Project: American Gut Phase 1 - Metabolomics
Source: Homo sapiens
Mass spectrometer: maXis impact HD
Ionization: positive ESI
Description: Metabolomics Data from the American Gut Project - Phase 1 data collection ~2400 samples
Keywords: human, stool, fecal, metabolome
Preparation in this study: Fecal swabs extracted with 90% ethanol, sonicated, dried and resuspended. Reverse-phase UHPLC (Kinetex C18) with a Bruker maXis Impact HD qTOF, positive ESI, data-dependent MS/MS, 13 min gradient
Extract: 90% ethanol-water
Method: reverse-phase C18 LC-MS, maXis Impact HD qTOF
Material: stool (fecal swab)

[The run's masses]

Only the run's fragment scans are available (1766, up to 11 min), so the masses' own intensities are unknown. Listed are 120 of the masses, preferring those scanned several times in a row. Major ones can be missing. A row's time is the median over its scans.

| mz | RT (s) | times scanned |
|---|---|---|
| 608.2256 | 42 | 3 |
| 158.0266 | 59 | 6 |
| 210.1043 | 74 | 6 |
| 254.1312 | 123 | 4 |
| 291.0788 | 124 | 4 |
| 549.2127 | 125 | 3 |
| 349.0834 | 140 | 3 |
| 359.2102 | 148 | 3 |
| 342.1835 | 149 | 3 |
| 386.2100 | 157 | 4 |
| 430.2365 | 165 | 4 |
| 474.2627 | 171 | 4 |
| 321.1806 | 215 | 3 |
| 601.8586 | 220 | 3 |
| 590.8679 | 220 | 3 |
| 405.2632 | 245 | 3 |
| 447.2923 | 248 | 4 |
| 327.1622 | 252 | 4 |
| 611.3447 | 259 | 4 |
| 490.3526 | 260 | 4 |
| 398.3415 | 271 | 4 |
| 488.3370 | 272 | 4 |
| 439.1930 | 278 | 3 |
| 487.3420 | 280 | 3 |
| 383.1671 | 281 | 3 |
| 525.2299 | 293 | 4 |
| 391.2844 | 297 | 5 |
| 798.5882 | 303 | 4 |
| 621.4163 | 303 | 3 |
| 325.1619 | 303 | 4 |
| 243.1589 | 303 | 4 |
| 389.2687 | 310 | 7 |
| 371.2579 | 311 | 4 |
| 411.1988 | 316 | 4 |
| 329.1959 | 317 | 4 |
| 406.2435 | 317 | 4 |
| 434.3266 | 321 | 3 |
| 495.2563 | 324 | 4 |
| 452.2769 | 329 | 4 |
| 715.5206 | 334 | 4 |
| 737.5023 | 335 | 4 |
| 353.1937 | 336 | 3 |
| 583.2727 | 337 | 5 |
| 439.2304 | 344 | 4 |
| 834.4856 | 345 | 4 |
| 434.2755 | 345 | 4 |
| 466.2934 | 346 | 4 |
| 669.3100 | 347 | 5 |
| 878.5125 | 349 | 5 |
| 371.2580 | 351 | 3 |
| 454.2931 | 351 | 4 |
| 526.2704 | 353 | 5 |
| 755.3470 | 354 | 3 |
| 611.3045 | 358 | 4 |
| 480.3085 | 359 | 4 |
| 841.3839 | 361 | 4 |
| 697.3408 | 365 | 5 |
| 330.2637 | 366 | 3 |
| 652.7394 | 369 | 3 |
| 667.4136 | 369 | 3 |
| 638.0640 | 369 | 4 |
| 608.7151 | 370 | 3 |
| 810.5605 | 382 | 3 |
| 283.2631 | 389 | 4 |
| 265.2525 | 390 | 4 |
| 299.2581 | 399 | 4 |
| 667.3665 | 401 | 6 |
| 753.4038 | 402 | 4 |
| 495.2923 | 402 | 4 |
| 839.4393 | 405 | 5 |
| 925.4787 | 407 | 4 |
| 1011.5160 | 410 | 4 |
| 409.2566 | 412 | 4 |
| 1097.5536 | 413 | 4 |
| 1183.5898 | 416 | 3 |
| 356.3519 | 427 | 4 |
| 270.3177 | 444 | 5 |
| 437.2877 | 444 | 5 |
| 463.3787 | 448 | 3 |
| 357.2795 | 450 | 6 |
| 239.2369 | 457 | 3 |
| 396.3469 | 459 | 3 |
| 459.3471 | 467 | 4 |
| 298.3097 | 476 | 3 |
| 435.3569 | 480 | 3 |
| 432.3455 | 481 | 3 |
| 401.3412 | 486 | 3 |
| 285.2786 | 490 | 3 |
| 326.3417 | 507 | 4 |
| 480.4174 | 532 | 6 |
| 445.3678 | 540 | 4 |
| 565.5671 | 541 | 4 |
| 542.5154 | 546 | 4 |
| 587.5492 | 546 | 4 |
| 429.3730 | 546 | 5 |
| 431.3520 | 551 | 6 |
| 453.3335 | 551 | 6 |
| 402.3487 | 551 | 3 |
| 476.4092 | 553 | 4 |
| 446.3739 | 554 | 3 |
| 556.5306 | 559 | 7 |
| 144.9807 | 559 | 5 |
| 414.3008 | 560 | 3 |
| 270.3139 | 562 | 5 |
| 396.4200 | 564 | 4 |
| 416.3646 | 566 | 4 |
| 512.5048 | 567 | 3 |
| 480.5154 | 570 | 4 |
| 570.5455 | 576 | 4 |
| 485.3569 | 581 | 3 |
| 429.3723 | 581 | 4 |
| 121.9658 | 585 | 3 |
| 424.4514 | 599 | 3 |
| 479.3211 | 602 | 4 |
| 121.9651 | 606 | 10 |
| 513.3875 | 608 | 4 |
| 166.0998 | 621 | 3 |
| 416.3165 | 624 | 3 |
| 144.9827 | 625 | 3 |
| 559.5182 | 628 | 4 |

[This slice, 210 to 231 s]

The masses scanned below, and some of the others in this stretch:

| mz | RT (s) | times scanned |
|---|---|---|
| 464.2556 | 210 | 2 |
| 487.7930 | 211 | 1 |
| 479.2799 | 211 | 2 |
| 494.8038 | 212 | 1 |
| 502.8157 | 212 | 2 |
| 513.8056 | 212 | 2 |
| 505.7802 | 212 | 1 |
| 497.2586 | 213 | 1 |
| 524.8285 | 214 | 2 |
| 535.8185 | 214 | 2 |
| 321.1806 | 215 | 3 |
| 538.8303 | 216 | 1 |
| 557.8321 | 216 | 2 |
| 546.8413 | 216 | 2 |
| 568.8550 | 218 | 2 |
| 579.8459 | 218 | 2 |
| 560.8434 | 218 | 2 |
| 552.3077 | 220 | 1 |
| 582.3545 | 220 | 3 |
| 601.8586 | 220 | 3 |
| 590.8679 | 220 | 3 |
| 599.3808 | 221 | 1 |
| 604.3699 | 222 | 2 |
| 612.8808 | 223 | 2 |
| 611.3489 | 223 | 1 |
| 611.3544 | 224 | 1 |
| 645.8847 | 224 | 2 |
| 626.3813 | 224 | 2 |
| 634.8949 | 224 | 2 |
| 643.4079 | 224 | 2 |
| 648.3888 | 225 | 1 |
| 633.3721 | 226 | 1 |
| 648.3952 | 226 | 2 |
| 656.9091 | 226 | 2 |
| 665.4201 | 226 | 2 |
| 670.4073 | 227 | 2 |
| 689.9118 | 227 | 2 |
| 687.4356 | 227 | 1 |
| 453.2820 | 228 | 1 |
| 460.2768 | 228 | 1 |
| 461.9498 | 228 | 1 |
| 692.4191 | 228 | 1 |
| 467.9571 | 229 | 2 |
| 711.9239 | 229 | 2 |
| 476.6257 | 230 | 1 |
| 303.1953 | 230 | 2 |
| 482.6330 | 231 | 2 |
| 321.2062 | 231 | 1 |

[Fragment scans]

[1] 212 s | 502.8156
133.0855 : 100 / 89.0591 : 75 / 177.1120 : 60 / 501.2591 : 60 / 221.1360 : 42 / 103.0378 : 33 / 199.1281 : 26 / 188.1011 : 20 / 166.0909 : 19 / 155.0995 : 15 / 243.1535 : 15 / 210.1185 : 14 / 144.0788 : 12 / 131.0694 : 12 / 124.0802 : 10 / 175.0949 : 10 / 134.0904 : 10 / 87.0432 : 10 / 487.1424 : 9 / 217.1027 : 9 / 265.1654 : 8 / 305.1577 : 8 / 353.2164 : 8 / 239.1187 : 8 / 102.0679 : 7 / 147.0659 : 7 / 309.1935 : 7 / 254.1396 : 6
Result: By mass alone: 133.0855 C6H13O3+, 89.0591 C4H9O2+, 87.0432 C4H7O2+. Often a marker: 133.0855 (polyethylene glycol unit), 89.0591 (polyethylene glycol unit); isomers are possible.

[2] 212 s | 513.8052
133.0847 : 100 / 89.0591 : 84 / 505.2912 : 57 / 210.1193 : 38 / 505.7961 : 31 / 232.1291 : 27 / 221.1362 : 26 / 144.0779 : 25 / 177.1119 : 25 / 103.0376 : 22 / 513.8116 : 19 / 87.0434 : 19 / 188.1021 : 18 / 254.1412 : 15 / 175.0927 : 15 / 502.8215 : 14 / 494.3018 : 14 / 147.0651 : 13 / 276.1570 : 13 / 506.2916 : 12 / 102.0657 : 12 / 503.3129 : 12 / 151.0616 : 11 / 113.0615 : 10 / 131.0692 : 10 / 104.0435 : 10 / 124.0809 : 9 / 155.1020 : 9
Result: By mass alone: 102.0657 C3H8N3O+, 89.0591 C4H9O2+, 87.0434 C4H7O2+. Often a marker: 89.0591 (polyethylene glycol unit); isomers are possible.

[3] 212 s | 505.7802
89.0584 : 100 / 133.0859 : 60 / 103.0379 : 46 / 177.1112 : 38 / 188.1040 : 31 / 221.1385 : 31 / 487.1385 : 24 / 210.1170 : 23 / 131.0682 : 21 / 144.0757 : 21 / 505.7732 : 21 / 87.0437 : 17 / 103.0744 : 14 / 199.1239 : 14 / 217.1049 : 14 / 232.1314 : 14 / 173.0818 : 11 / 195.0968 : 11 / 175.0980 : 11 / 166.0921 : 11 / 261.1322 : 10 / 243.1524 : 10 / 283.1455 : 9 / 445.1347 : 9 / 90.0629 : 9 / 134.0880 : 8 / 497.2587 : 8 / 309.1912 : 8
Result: By mass alone: 173.0818 C9H9N4+, 144.0757 C5H10N3O2+, 133.0859 C6H13O3+, 87.0437 C4H7O2+. Often a marker: 133.0859 (polyethylene glycol unit); isomers are possible.

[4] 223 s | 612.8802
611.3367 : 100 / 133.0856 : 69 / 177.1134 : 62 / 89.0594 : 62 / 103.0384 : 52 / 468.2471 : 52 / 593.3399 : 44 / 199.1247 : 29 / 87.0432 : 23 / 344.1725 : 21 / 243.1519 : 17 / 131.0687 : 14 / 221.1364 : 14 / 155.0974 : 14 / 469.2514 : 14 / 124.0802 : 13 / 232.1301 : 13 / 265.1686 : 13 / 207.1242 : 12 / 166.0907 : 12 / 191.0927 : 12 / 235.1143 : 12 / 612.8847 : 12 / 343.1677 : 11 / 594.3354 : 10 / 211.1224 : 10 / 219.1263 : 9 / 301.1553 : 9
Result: By mass alone: 133.0856 C6H13O3+, 103.0384 C4H7O3+, 89.0594 C4H9O2+, 87.0432 C4H7O2+. Often a marker: 133.0856 (polyethylene glycol unit), 89.0594 (polyethylene glycol unit); isomers are possible.

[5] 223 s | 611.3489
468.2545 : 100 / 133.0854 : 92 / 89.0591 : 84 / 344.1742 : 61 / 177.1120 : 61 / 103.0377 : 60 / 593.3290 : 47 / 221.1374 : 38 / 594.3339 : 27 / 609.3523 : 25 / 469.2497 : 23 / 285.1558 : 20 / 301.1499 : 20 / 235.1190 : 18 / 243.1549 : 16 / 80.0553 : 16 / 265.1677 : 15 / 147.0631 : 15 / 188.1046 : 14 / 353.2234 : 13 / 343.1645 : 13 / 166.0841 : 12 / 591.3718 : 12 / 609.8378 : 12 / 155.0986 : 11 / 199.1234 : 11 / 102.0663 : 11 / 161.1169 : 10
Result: By mass alone: 161.1169 C8H17O3+, 133.0854 C6H13O3+, 89.0591 C4H9O2+. Often a marker: 133.0854 (polyethylene glycol unit), 89.0591 (polyethylene glycol unit); isomers are possible.

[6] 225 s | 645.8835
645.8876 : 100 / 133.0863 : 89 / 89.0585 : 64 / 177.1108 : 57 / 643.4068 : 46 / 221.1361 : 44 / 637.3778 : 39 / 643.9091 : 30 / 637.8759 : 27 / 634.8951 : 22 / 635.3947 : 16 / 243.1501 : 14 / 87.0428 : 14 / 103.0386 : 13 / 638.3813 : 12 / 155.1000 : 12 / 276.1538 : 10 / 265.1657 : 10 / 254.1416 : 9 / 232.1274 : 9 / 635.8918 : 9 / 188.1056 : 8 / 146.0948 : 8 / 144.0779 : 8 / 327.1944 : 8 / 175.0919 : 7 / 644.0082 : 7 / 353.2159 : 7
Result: By mass alone: 133.0863 C6H13O3+, 103.0386 C4H7O3+. Often a marker: 133.0863 (polyethylene glycol unit); isomers are possible.

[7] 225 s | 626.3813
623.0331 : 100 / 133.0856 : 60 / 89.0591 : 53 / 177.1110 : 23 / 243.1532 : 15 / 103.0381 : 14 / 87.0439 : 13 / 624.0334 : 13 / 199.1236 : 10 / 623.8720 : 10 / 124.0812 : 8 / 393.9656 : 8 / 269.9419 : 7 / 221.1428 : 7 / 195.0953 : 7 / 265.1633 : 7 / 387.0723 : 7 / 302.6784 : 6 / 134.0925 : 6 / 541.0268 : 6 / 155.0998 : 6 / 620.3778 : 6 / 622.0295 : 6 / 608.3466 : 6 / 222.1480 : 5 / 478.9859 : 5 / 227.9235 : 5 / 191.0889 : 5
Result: By mass alone: 133.0856 C6H13O3+, 103.0381 C4H7O3+, 89.0591 C4H9O2+, 87.0439 C4H7O2+. Often a marker: 133.0856 (polyethylene glycol unit), 89.0591 (polyethylene glycol unit); isomers are possible.

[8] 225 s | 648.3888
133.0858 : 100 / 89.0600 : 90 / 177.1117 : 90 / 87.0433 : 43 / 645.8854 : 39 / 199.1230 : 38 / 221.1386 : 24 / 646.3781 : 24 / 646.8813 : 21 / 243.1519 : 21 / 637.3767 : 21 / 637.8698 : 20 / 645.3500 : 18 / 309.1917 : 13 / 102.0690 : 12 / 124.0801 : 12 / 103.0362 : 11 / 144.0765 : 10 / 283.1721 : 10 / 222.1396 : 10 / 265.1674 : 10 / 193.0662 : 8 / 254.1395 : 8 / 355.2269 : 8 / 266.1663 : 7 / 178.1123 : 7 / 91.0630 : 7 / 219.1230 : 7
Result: By mass alone: 144.0765 C5H10N3O2+, 133.0858 C6H13O3+, 89.0600 C4H9O2+, 87.0433 C4H7O2+. Often a marker: 133.0858 (polyethylene glycol unit), 89.0600 (polyethylene glycol unit); isomers are possible.

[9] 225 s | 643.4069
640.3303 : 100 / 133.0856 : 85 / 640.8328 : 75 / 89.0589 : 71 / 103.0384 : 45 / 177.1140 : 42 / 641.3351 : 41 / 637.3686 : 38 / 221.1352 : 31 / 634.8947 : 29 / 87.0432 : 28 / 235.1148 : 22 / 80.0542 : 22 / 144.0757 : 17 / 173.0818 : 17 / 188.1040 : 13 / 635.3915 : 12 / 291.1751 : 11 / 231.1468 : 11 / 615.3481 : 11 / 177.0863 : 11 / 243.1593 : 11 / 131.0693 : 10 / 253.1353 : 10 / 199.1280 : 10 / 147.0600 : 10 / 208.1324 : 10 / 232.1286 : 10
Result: Tentative composition C34H59O11+. A better scan would help confirm this. Some main peaks are unassigned, so the spectrum may be mixed.

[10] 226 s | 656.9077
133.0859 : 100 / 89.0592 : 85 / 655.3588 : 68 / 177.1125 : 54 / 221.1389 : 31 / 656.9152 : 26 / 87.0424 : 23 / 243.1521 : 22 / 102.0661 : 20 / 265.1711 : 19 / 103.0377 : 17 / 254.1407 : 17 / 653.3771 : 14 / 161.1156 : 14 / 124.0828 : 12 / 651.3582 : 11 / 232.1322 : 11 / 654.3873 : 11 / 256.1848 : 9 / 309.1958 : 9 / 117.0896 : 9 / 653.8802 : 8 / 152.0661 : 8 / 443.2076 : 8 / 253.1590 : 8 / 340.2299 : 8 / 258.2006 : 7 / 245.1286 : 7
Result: By mass alone: 133.0859 C6H13O3+, 102.0661 C3H8N3O+, 89.0592 C4H9O2+. Often a marker: 133.0859 (polyethylene glycol unit), 89.0592 (polyethylene glycol unit); isomers are possible.

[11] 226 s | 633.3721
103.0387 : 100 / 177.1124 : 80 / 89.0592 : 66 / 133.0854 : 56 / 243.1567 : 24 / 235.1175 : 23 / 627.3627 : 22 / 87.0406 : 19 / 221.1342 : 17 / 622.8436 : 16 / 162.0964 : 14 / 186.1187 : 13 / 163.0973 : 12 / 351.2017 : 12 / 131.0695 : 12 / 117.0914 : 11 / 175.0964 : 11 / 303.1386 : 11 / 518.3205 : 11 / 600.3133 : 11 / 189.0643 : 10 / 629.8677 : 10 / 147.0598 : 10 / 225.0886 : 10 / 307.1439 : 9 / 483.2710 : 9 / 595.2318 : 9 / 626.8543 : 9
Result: By mass alone: 163.0973 C8H11N4+, 133.0854 C6H13O3+, 117.0914 C6H13O2+, 103.0387 C4H7O3+, 89.0592 C4H9O2+. Often a marker: 133.0854 (polyethylene glycol unit), 89.0592 (polyethylene glycol unit); isomers are possible.

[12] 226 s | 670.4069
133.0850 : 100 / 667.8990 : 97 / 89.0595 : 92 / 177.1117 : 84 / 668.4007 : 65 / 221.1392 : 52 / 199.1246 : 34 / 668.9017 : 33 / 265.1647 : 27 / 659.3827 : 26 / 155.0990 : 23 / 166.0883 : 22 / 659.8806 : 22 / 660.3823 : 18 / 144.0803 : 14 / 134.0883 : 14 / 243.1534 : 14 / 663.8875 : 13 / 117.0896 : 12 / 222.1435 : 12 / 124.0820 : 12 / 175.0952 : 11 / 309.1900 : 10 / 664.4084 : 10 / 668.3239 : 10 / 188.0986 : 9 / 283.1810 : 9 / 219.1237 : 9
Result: By mass alone: 144.0803 C10H10N+, 89.0595 C4H9O2+. Often a marker: 89.0595 (polyethylene glycol unit); isomers are possible.

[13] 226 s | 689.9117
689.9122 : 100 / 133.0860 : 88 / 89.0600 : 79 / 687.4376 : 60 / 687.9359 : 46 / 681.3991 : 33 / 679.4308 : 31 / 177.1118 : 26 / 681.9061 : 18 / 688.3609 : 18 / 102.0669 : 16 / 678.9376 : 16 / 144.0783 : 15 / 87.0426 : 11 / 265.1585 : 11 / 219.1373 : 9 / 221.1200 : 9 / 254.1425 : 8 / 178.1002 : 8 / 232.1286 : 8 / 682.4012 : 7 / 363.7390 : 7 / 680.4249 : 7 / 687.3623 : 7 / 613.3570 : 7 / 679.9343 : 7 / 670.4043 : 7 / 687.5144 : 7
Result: By mass alone: 133.0860 C6H13O3+, 89.0600 C4H9O2+. Often a marker: 133.0860 (polyethylene glycol unit), 89.0600 (polyethylene glycol unit); isomers are possible.

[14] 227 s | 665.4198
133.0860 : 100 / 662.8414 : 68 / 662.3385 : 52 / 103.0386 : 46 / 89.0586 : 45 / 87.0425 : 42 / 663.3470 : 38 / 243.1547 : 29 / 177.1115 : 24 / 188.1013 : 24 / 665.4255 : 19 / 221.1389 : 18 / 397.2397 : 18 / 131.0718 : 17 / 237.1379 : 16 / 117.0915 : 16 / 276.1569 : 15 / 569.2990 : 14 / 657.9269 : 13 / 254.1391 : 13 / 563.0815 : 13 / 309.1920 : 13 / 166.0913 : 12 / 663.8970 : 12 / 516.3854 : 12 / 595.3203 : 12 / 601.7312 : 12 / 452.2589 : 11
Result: Tentative composition C32H66KO11+. A better scan would help confirm this. Some main peaks are unassigned, so the spectrum may be mixed.

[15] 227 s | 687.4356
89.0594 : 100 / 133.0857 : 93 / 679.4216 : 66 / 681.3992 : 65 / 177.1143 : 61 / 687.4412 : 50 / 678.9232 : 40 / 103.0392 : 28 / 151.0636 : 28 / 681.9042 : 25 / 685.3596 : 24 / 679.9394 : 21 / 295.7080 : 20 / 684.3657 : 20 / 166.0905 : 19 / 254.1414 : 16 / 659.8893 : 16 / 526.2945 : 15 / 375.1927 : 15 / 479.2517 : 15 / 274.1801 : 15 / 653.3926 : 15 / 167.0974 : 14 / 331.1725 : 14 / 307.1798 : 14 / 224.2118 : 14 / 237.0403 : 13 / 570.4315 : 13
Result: By mass alone: 133.0857 C6H13O3+, 103.0392 C4H7O3+, 89.0594 C4H9O2+. Often a marker: 133.0857 (polyethylene glycol unit), 89.0594 (polyethylene glycol unit); isomers are possible.

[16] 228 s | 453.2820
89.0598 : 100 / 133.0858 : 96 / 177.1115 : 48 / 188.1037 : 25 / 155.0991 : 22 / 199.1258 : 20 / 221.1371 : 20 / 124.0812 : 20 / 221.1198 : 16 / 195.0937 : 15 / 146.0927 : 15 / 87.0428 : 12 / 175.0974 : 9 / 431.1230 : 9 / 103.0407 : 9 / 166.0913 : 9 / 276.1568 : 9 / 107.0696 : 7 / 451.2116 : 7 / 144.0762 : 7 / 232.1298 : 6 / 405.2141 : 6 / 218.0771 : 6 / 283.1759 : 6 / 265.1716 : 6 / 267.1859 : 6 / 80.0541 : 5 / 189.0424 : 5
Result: By mass alone: 144.0762 C5H10N3O2+, 133.0858 C6H13O3+, 107.0696 C4H11O3+, 89.0598 C4H9O2+. Often a marker: 133.0858 (polyethylene glycol unit), 89.0598 (polyethylene glycol unit); isomers are possible.

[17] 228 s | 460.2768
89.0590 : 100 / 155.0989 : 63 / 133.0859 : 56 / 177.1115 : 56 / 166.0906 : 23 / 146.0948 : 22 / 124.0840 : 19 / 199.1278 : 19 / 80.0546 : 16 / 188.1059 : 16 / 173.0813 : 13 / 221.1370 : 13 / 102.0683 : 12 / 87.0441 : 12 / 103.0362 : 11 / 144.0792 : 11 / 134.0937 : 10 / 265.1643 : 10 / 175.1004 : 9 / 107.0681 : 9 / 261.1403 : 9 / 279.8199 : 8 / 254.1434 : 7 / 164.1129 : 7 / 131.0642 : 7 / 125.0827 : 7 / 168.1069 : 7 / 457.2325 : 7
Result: Tentative composition C19H42NO11+. A better scan would help confirm this. (p = 0.67).
Peak assignments: 265.1643 = C12H25O6+; 221.1370 = C10H21O5+; 188.1059 = C12H14NO+; 177.1115 = C8H17O4+; 173.0813 = C8H13O4+; 133.0859 = C6H13O3+; 89.0590 = C4H9O2+; 87.0441 = C4H7O2+
Candidates for C19H38O11 [M+NH4]+, with the chance of each: O=C(O)CCOCCOCCOCCOCCOCCOCCOCCOCCO (34%); COC(=O)COCCOCCOCCOCCOCCOCCOCCOCCO (4%); other (62%)

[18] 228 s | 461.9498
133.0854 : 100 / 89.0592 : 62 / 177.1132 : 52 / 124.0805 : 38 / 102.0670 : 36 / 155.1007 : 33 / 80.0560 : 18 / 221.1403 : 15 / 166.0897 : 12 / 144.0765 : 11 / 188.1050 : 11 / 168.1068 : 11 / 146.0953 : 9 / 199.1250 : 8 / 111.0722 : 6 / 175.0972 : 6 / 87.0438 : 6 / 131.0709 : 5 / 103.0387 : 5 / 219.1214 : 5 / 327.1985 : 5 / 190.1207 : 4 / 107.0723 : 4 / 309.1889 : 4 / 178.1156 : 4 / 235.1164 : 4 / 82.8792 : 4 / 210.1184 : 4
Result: By mass alone: 144.0765 C5H10N3O2+, 133.0854 C6H13O3+, 103.0387 C4H7O3+, 89.0592 C4H9O2+, 87.0438 C4H7O2+. Often a marker: 133.0854 (polyethylene glycol unit), 89.0592 (polyethylene glycol unit); isomers are possible.

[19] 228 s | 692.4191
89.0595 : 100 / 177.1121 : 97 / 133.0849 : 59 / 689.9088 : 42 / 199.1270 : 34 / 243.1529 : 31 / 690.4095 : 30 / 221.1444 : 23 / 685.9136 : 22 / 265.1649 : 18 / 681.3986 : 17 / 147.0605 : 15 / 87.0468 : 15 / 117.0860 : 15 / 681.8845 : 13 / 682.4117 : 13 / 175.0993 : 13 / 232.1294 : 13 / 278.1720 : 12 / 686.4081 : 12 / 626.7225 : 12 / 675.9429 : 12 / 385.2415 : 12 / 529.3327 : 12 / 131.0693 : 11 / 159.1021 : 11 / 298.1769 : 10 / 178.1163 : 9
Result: Tentative composition C34H62NO13+. A better scan would help confirm this. (p = 0.85).
Peak assignments: 385.2415 = C17H37O9+; 265.1649 = C12H25O6+; 177.1121 = C8H17O4+; 175.0993 = C11H13NO+•; 159.1021 = C8H15O3+; 133.0849 = C6H13O3+; 131.0693 = C6H11O3+; 89.0595 = C4H9O2+

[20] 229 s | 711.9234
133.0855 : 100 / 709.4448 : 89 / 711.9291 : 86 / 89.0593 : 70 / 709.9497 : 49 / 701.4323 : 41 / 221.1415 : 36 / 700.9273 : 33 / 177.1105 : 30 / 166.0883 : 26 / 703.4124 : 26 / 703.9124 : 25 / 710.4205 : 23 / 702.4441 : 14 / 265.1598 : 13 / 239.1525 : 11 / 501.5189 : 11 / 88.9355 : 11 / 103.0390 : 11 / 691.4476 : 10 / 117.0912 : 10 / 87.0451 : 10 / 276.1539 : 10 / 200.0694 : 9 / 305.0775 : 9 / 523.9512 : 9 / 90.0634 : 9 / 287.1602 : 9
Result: By mass alone: 133.0855 C6H13O3+, 117.0912 C6H13O2+, 103.0390 C4H7O3+, 89.0593 C4H9O2+. Often a marker: 133.0855 (polyethylene glycol unit), 89.0593 (polyethylene glycol unit); isomers are possible.

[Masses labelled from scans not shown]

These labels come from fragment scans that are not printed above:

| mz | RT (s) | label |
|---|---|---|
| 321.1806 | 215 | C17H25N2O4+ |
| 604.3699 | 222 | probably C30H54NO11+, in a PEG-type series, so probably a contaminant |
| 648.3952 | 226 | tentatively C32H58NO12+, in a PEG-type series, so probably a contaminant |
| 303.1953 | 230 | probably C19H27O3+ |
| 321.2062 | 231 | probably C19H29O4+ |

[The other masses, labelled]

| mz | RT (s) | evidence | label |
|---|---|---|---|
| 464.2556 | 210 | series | probably an ethoxylated polymer, in a series with steps of C2H4O |
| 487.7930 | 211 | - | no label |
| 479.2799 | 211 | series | probably an ethoxylated polymer, in a series with steps of C2H4O |
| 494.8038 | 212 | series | probably an ethoxylated polymer, in a series with steps of C2H4O |
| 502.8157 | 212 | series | probably an ethoxylated polymer, in a series with steps of C2H4O |
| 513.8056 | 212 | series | probably an ethoxylated polymer, in a series with steps of C2H4O |
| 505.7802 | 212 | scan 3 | no label |
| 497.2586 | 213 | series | probably an ethoxylated polymer, in a series with steps of C2H4O |
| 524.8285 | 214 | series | probably an ethoxylated polymer, in a series with steps of C2H4O |
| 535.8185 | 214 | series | probably an ethoxylated polymer, in a series with steps of C2H4O |
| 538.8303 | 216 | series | probably an ethoxylated polymer, in a series with steps of C2H4O |
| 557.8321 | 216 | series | probably an ethoxylated polymer, in a series with steps of C2H4O |
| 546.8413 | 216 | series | probably an ethoxylated polymer, in a series with steps of C2H4O |
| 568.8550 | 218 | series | probably an ethoxylated polymer, in a series with steps of C2H4O |
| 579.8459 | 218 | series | probably an ethoxylated polymer, in a series with steps of C2H4O |
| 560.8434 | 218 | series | probably an ethoxylated polymer, in a series with steps of C2H4O |
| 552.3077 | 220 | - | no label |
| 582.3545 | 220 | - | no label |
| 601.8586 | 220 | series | probably an ethoxylated polymer, in a series with steps of C2H4O |
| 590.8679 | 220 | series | probably an ethoxylated polymer, in a series with steps of C2H4O |
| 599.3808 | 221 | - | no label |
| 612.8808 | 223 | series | probably an ethoxylated polymer, in a series with steps of C2H4O |
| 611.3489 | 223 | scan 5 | no label |
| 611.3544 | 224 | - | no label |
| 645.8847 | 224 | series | probably an ethoxylated polymer, in a series with steps of C2H4O |
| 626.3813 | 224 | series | probably an ethoxylated polymer, in a series with steps of C2H4O |
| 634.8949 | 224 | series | probably an ethoxylated polymer, in a series with steps of C2H4O |
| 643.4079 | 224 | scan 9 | tentatively C34H59O11+ (the spectrum may be mixed) |
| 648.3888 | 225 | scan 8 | no label |
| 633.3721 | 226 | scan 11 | no label |
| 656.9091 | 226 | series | probably an ethoxylated polymer, in a series with steps of C2H4O |
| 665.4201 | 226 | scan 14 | tentatively C32H66KO11+ (the spectrum may be mixed) |
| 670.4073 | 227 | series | probably an ethoxylated polymer, in a series with steps of C2H4O |
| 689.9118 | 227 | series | probably an ethoxylated polymer, in a series with steps of C2H4O |
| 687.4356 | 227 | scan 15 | no label |
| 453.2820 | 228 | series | probably an ethoxylated polymer, in a series with steps of C2H4O |
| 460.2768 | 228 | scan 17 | tentatively C19H42NO11+ |
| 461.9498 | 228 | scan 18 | no label |
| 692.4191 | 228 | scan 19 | tentatively C34H62NO13+, in a PEG-type series, so probably a contaminant |
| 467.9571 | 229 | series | probably an ethoxylated polymer, in a series with steps of C2H4O |
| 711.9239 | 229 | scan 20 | no label |
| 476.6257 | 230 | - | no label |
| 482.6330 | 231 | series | probably an ethoxylated polymer, in a series with steps of C2H4O |